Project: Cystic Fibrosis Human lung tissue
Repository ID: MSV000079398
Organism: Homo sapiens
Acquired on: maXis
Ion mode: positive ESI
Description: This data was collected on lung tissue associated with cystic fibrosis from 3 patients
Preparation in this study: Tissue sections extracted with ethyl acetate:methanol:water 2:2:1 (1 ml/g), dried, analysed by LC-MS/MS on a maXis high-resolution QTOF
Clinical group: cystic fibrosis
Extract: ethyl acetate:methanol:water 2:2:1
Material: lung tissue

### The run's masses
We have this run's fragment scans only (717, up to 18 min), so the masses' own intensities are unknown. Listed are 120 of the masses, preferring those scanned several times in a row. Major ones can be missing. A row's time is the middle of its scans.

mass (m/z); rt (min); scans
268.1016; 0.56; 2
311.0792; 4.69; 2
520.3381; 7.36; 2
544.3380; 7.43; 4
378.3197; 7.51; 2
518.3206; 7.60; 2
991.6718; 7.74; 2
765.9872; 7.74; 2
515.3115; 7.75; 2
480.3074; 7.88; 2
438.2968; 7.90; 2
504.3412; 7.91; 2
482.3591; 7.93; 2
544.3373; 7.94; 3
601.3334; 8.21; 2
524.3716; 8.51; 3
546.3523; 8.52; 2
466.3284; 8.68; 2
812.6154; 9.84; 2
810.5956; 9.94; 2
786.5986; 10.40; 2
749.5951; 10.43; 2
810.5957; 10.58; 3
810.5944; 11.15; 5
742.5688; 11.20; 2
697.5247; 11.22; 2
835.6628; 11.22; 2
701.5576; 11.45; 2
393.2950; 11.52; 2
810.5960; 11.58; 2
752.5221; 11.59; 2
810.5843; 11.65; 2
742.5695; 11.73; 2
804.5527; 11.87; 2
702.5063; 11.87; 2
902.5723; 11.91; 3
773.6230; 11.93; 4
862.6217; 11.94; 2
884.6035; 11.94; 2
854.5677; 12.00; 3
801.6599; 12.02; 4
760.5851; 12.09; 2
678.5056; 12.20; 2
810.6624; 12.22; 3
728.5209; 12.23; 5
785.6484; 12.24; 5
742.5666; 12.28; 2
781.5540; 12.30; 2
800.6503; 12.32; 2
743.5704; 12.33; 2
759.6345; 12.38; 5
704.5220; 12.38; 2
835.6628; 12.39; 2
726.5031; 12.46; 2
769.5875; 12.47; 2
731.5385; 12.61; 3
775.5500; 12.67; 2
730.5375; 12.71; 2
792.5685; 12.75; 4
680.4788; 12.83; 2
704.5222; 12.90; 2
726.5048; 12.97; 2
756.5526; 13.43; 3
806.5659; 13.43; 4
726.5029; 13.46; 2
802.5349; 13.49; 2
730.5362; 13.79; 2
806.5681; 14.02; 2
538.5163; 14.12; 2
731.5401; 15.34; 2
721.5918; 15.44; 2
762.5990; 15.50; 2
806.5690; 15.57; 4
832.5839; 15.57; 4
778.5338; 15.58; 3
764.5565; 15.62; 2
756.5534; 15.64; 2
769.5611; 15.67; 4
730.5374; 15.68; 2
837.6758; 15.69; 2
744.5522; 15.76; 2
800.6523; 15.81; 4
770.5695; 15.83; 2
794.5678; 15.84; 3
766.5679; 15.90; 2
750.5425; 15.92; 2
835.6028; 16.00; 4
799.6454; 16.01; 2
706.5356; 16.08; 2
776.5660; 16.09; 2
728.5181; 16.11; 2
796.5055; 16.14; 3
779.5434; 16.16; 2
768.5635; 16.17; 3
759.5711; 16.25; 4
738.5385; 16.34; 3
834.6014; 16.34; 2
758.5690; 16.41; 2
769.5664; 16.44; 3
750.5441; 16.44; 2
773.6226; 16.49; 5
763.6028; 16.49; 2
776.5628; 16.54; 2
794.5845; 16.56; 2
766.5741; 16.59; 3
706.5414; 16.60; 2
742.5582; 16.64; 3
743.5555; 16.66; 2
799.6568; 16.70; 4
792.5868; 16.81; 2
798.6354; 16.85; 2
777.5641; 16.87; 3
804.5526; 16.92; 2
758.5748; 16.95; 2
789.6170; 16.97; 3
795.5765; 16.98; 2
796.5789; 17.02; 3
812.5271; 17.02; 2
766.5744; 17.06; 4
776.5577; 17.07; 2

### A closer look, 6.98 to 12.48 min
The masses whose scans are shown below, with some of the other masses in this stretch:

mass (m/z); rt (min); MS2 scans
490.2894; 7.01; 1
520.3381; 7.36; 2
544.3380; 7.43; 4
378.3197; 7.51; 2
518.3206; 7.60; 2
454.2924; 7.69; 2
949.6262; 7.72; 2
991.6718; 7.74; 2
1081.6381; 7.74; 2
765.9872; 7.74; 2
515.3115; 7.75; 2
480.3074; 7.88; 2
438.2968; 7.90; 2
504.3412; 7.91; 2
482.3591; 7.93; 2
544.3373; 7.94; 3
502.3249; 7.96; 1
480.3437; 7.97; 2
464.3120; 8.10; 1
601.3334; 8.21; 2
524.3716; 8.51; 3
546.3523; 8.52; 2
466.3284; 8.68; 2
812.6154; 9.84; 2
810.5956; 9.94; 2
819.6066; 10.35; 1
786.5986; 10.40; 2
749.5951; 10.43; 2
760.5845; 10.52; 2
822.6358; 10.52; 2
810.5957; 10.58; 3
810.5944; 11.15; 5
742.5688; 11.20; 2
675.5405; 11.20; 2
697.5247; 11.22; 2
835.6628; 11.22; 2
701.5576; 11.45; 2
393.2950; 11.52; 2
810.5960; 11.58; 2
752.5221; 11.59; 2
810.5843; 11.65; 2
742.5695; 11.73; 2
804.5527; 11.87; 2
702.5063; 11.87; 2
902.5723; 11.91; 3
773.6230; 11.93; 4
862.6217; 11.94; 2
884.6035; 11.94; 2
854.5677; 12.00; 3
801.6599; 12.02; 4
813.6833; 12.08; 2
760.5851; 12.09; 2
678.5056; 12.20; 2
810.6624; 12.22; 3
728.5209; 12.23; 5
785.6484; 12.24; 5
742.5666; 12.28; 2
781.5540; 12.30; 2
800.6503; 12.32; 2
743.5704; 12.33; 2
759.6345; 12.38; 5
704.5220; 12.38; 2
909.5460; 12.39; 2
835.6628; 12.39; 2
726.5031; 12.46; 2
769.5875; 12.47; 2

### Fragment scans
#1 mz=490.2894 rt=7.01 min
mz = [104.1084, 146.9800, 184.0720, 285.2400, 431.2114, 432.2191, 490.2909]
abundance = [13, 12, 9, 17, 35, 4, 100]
Ion formula C22H46NNaO7P+; adduct and structure open. This ion alone may not settle the call.

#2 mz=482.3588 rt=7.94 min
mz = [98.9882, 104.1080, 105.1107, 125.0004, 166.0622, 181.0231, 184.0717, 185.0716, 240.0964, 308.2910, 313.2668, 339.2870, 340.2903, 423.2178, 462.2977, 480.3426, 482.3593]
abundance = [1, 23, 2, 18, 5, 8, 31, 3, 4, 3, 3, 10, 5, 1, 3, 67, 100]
Probably LPC O-16:0, C24H52NO6P, as [M+H]+.
Fragment ions: 482.3593 = C24H53NO6P+ precursor; 339.2870 = C21H39O3+; 166.0622 = C5H13NO3P+; 104.1080 = C5H14NO+

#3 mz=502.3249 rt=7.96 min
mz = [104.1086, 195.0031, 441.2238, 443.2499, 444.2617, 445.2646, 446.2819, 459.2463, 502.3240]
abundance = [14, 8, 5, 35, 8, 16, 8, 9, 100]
A weak lead: LPC O-16:1, C24H50NO6P, [M+Na]+.
Fragment ions: 502.3240 = C24H50NNaO6P+ precursor; 445.2646 = C21H43NaO6P+ loss of C3H7N; 443.2499 = C21H41NaO6P+ loss of C3H9N; 195.0031 = C3H9NaO6P+

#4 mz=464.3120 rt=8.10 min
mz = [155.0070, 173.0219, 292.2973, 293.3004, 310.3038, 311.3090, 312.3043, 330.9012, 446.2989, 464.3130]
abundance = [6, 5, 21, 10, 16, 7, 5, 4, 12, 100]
Likely formula C23H46NO6P ([M+H]+, ion C23H47NO6P+).

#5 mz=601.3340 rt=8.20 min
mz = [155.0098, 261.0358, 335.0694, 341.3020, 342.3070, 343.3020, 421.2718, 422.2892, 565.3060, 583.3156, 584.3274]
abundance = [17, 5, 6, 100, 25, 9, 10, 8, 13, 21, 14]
Probably LPI 18:0, C27H53O12P, as [M+H]+.
Fragment ions: 421.2718 = C21H42O6P+ loss of C6H12O6; 341.3020 = C21H41O3+; 261.0358 = C6H14O9P+; 155.0098 = C3H8O5P+

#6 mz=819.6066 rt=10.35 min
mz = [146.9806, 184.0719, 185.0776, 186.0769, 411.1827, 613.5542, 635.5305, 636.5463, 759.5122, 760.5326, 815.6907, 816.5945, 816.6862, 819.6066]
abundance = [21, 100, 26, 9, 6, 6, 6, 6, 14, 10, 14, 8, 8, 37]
A weak lead: PC O-40:7, C48H84NO7P, [M+H]+. What was isolated is the M+1 isotope of that ion.

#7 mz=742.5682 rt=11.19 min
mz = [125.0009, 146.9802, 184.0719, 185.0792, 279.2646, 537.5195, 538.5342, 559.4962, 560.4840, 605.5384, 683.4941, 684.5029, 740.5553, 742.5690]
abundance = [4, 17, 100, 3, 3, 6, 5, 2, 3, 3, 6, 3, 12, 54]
A weak lead: PC O-34:3, C42H80NO7P, [M+H]+. A better scan would help confirm this.
Fragment ions: 742.5690 = C42H81NO7P+ precursor; 683.4941 = C39H72O7P+ loss of C3H9N; 538.5342 = C38H68N+

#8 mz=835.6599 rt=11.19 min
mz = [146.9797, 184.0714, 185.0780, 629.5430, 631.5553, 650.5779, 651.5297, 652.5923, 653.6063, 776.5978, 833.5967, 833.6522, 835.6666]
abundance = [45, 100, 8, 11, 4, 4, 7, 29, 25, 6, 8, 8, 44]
Tentative composition C47H93N2NaO6P+. A better scan would help confirm this.
Fragment ions: 835.6666 = C47H93N2NaO6P+ precursor; 776.5978 = C44H84NNaO6P+ loss of C3H9N

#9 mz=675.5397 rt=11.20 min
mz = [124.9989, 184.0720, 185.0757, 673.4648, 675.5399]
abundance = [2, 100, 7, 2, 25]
Lipid: SM 32:1;O2 (C37H75N2O6P, [M+H]+). Only the total of carbons and double bonds is known.

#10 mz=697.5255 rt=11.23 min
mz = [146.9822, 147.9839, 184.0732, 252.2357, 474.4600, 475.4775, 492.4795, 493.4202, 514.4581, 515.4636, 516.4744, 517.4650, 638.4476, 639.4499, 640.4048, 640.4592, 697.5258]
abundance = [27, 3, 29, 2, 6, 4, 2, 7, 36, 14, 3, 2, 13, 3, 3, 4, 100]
Appears at about the same time as scan 9, and together they fit one molecule, C37H75N2O6P, as [M+H]+ there and [M+Na]+ here. Probably SM 32:1;O2, C37H75N2O6P, as [M+Na]+.
Fragment ions: 697.5258 = C37H75N2NaO6P+ precursor; 638.4476 = C34H66NNaO6P+ loss of C3H9N; 492.4795 = C32H62NO2+; 474.4600 = C30H61NNaO+

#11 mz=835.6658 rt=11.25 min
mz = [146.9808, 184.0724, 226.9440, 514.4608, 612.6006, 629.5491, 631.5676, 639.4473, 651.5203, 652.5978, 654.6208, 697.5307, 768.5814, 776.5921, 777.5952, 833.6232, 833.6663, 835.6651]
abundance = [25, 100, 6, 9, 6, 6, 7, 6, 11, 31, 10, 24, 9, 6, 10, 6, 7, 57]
Likely formula C49H91N2O6P ([M+H]+, ion C49H92N2O6P+). Likely class: Sphingolipids.
Fragment ions: 835.6651 = C49H92N2O6P+ precursor; 777.5952 = C45H82N2O6P+ loss of C4H10; 776.5921 = C46H83NO6P+ loss of C3H9N; 697.5307 = C39H74N2O6P+ loss of C10H18; 654.6208 = C44H80NO2+ loss of C5H12NO4P; 651.5203 = C38H72N2O4P+ loss of C11H20O2; 639.4473 = C35H64N2O6P+ loss of C14H28; 514.4608 = C34H60NO2+

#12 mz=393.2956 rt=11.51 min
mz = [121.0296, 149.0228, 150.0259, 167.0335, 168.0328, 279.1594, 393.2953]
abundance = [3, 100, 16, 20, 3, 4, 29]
Likely formula C22H42O4 ([M+Na]+, ion C22H42NaO4+).

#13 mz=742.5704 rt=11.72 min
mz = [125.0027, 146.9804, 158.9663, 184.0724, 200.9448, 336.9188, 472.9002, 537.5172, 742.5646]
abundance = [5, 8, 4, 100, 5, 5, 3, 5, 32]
Likely formula C42H80NO7P ([M+H]+, ion C42H81NO7P+). Likely class: Glycerophospholipids. A better scan would help confirm this.

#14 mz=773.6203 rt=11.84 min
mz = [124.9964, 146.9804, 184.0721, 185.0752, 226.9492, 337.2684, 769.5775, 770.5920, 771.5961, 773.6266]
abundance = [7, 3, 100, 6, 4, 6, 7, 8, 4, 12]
Probably PC O-36:2, C44H86NO7P, as [M+H]+. What was isolated is the M+1 isotope of that ion.

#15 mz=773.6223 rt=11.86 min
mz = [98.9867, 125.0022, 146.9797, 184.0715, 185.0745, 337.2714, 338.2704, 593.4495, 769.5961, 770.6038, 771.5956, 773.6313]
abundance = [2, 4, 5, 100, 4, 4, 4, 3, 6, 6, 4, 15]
A weak lead: PC O-36:2, C44H86NO7P, [M+H]+. What was isolated is the M+1 isotope of that ion.

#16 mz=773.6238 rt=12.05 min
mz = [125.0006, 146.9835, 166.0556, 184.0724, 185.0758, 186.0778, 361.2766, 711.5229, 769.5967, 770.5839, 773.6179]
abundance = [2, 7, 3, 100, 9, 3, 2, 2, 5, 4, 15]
A weak lead: PC O-36:2, C44H86NO7P, [M+H]+. What was isolated is the M+1 isotope of that ion.

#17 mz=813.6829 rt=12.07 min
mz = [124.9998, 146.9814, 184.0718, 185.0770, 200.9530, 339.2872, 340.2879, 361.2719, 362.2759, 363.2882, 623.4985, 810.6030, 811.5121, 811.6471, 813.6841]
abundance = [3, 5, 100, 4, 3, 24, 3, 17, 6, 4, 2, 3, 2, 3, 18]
Probably SM 42:2;O2, C47H93N2O6P, as [M+H]+.
Fragment ions: 813.6841 = C47H94N2O6P+ precursor; 339.2872 = C21H39O3+

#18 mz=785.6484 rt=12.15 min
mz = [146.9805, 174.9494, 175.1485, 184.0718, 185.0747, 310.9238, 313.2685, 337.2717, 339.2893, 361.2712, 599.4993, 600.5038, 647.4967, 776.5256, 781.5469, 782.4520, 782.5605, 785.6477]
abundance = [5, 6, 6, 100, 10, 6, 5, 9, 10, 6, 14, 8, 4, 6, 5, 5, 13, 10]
[M+H]+ of SM 40:2;O2, C45H89N2O6P.
Fragment ions: 785.6477 = C45H90N2O6P+ precursor; 175.1485 = C13H19+

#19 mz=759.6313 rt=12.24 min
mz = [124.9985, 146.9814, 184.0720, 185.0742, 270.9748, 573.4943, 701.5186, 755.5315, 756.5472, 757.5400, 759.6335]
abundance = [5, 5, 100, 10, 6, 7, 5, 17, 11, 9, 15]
Likely formula C43H87N2O6P ([M+H]+, ion C43H88N2O6P+). A better scan would help confirm this.

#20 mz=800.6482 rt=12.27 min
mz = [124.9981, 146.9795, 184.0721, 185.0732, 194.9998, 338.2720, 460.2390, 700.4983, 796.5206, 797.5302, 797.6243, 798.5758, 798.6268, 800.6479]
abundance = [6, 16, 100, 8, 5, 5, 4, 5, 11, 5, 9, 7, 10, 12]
Likely formula C46H90NO7P ([M+H]+, ion C46H91NO7P+). Likely class: Glycerophospholipids.

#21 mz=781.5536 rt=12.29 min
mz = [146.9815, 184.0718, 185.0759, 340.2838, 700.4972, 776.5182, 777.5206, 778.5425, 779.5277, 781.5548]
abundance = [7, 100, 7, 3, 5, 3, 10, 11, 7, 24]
A weak lead: PC 36:5, C44H78NO8P, [M+H]+. What was isolated is the M+1 isotope of that ion.

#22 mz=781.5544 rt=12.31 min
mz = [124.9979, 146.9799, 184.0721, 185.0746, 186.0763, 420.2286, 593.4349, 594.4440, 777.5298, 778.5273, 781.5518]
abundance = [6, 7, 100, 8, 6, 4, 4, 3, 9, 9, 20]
Probably PC 36:5, C44H78NO8P, as [M+H]+. What was isolated is the M+1 isotope of that ion.

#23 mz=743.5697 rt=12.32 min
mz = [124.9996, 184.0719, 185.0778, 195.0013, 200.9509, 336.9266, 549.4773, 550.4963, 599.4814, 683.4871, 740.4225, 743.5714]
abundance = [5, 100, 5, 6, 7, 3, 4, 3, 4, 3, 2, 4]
Tentative composition C41H80N2O7P+. This ion alone may not settle the call.

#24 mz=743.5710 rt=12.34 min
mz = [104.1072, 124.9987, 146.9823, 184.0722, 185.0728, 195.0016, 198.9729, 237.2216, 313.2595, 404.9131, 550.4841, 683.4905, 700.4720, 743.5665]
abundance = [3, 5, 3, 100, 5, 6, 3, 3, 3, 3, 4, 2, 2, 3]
Probably PC O-34:3, C42H80NO7P, as [M+H]+. What was isolated is the M+1 isotope of that ion.

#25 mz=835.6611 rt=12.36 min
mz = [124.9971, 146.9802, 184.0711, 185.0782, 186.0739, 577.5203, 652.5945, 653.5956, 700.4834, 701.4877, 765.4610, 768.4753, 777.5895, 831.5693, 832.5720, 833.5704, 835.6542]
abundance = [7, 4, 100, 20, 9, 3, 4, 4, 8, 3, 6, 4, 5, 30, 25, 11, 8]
Tentative composition C49H92N2O6P+. Some main peaks are unassigned, so the spectrum may be mixed.

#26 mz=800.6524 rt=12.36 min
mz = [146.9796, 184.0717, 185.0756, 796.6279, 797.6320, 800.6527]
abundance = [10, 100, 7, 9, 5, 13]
Tentative composition C46H91NO7P+. Likely class: Glycerophospholipids.

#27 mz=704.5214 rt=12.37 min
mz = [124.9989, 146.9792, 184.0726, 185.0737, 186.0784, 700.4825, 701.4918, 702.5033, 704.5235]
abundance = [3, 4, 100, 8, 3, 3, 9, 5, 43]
Likely formula C38H74NO8P ([M+H]+, ion C38H75NO8P+).

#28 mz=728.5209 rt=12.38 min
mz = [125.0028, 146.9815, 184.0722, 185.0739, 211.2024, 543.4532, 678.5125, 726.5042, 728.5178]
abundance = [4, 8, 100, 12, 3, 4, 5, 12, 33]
Likely formula C40H74NO8P ([M+H]+, ion C40H75NO8P+). Likely class: Glycerophospholipids.

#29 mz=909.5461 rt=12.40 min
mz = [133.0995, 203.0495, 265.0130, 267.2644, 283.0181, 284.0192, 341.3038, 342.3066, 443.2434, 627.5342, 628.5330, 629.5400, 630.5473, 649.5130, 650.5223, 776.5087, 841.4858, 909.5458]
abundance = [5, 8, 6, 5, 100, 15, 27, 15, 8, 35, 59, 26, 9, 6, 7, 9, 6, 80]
A weak lead: PI 38:4, C47H83O13P, [M+Na]+.
Fragment ions: 909.5458 = C47H83NaO13P+ precursor; 341.3038 = C21H41O3+; 283.0181 = C6H13NaO9P+

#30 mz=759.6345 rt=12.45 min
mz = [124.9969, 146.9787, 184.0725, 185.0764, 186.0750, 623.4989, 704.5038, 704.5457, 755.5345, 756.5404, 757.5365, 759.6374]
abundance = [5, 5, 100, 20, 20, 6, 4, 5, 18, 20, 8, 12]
Likely formula C43H87N2O6P ([M+H]+, ion C43H88N2O6P+). Likely class: Sphingolipids.

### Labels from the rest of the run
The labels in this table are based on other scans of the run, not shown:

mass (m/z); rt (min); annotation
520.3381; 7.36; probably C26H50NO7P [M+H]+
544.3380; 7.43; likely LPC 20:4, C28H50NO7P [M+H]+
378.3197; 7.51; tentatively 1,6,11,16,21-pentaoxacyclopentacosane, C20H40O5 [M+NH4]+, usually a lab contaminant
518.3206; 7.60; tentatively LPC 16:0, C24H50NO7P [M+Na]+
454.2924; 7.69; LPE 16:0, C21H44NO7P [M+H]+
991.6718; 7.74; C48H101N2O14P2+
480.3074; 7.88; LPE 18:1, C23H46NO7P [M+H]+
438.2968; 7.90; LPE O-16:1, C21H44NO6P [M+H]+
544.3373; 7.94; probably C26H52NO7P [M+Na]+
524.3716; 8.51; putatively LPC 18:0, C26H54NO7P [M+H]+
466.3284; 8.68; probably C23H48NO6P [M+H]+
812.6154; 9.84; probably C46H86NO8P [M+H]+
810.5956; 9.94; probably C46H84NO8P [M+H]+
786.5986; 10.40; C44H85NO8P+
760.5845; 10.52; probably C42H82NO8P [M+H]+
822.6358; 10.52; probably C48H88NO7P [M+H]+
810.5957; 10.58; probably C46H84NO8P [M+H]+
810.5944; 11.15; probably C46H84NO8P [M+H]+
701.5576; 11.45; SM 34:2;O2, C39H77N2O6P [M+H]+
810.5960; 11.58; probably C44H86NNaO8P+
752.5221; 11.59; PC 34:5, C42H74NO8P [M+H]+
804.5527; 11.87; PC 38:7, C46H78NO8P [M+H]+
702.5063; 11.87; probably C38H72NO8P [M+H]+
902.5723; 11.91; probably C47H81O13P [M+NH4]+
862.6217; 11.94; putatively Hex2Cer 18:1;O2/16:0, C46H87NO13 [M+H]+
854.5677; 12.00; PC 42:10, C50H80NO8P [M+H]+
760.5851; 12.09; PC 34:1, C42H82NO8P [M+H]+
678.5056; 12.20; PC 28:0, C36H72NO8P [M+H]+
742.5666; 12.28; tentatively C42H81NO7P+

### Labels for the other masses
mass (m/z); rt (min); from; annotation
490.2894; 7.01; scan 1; probably C22H46NNaO7P+
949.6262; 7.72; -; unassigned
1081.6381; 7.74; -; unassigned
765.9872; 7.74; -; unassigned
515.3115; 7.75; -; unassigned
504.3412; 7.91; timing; probably [M+Na]+ of the molecule that gives 482.3591 (likely LPC O-16:0)
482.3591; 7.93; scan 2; likely LPC O-16:0, C24H52NO6P [M+H]+
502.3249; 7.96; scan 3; tentatively LPC O-16:1, C24H50NO6P [M+Na]+
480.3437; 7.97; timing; probably [M+H]+ of the molecule that gives 502.3249 (tentatively LPC O-16:1)
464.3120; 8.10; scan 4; probably C23H46NO6P [M+H]+
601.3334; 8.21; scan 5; likely LPI 18:0, C27H53O12P [M+H]+
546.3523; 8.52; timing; probably [M+Na]+ of the molecule that gives 524.3716 (putatively LPC 18:0)
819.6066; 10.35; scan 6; perhaps an isotope peak of C48H85NO7P+
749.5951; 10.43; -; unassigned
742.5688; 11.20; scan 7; tentatively PC O-34:3, C42H80NO7P [M+H]+
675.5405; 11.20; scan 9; SM 32:1;O2, C37H75N2O6P [M+H]+
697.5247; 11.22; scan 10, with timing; probably [M+Na]+ of the molecule that gives 675.5405 (SM 32:1;O2)
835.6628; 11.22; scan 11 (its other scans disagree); probably C49H91N2O6P [M+H]+
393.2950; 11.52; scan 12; probably C22H42O4 [M+Na]+
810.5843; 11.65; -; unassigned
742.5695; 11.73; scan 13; probably C42H80NO7P [M+H]+
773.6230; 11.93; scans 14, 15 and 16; perhaps an isotope peak of C44H87NO7P+
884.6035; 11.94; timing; probably [M+Na]+ of the molecule that gives 862.6217 (putatively Hex2Cer 18:1;O2/16:0)
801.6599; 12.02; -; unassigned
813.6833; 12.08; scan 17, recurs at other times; likely SM 42:2;O2, C47H93N2O6P [M+H]+ (perhaps background, or a peak's tail)
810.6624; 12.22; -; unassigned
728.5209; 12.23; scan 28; probably C40H74NO8P [M+H]+
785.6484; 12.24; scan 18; SM 40:2;O2, C45H89N2O6P [M+H]+
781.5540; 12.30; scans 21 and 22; perhaps an isotope peak of C44H79NO8P+
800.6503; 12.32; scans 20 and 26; probably C46H90NO7P [M+H]+
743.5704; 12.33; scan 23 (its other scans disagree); tentatively C41H80N2O7P+
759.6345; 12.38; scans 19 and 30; probably C43H87N2O6P [M+H]+
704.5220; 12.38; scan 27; probably C38H74NO8P [M+H]+
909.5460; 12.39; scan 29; tentatively PI 38:4, C47H83O13P [M+Na]+
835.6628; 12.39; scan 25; tentatively C49H92N2O6P+ (the spectrum may be mixed)
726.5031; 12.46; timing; probably [M+Na]+ of the molecule that gives 704.5220 (C38H74NO8P)
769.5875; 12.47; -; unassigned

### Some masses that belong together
- At 7.93 min, 2 masses probably come from one molecule, likely LPC O-16:0 (C24H52NO6P): 482.3591 [M+H]+ and 504.3412 [M+Na]+.
- At 7.96 min, 2 masses probably come from one molecule, tentatively LPC O-16:1 (C24H50NO6P): 502.3249 [M+Na]+ and 480.3437 [M+H]+.
- At 8.51 min, 2 masses probably come from one molecule, putatively LPC 18:0 (C26H54NO7P): 524.3716 [M+H]+ and 546.3523 [M+Na]+.
- At 11.20 min, 2 masses probably come from one molecule, SM 32:1;O2 (C37H75N2O6P): 675.5405 [M+H]+ and 697.5247 [M+Na]+.
- At 11.94 min, 2 masses probably come from one molecule, putatively Hex2Cer 18:1;O2/16:0 (C46H87NO13): 862.6217 [M+H]+ and 884.6035 [M+Na]+.
- At 12.38 min, 2 masses probably come from one molecule, C38H74NO8P: 704.5220 [M+H]+ and 726.5031 [M+Na]+.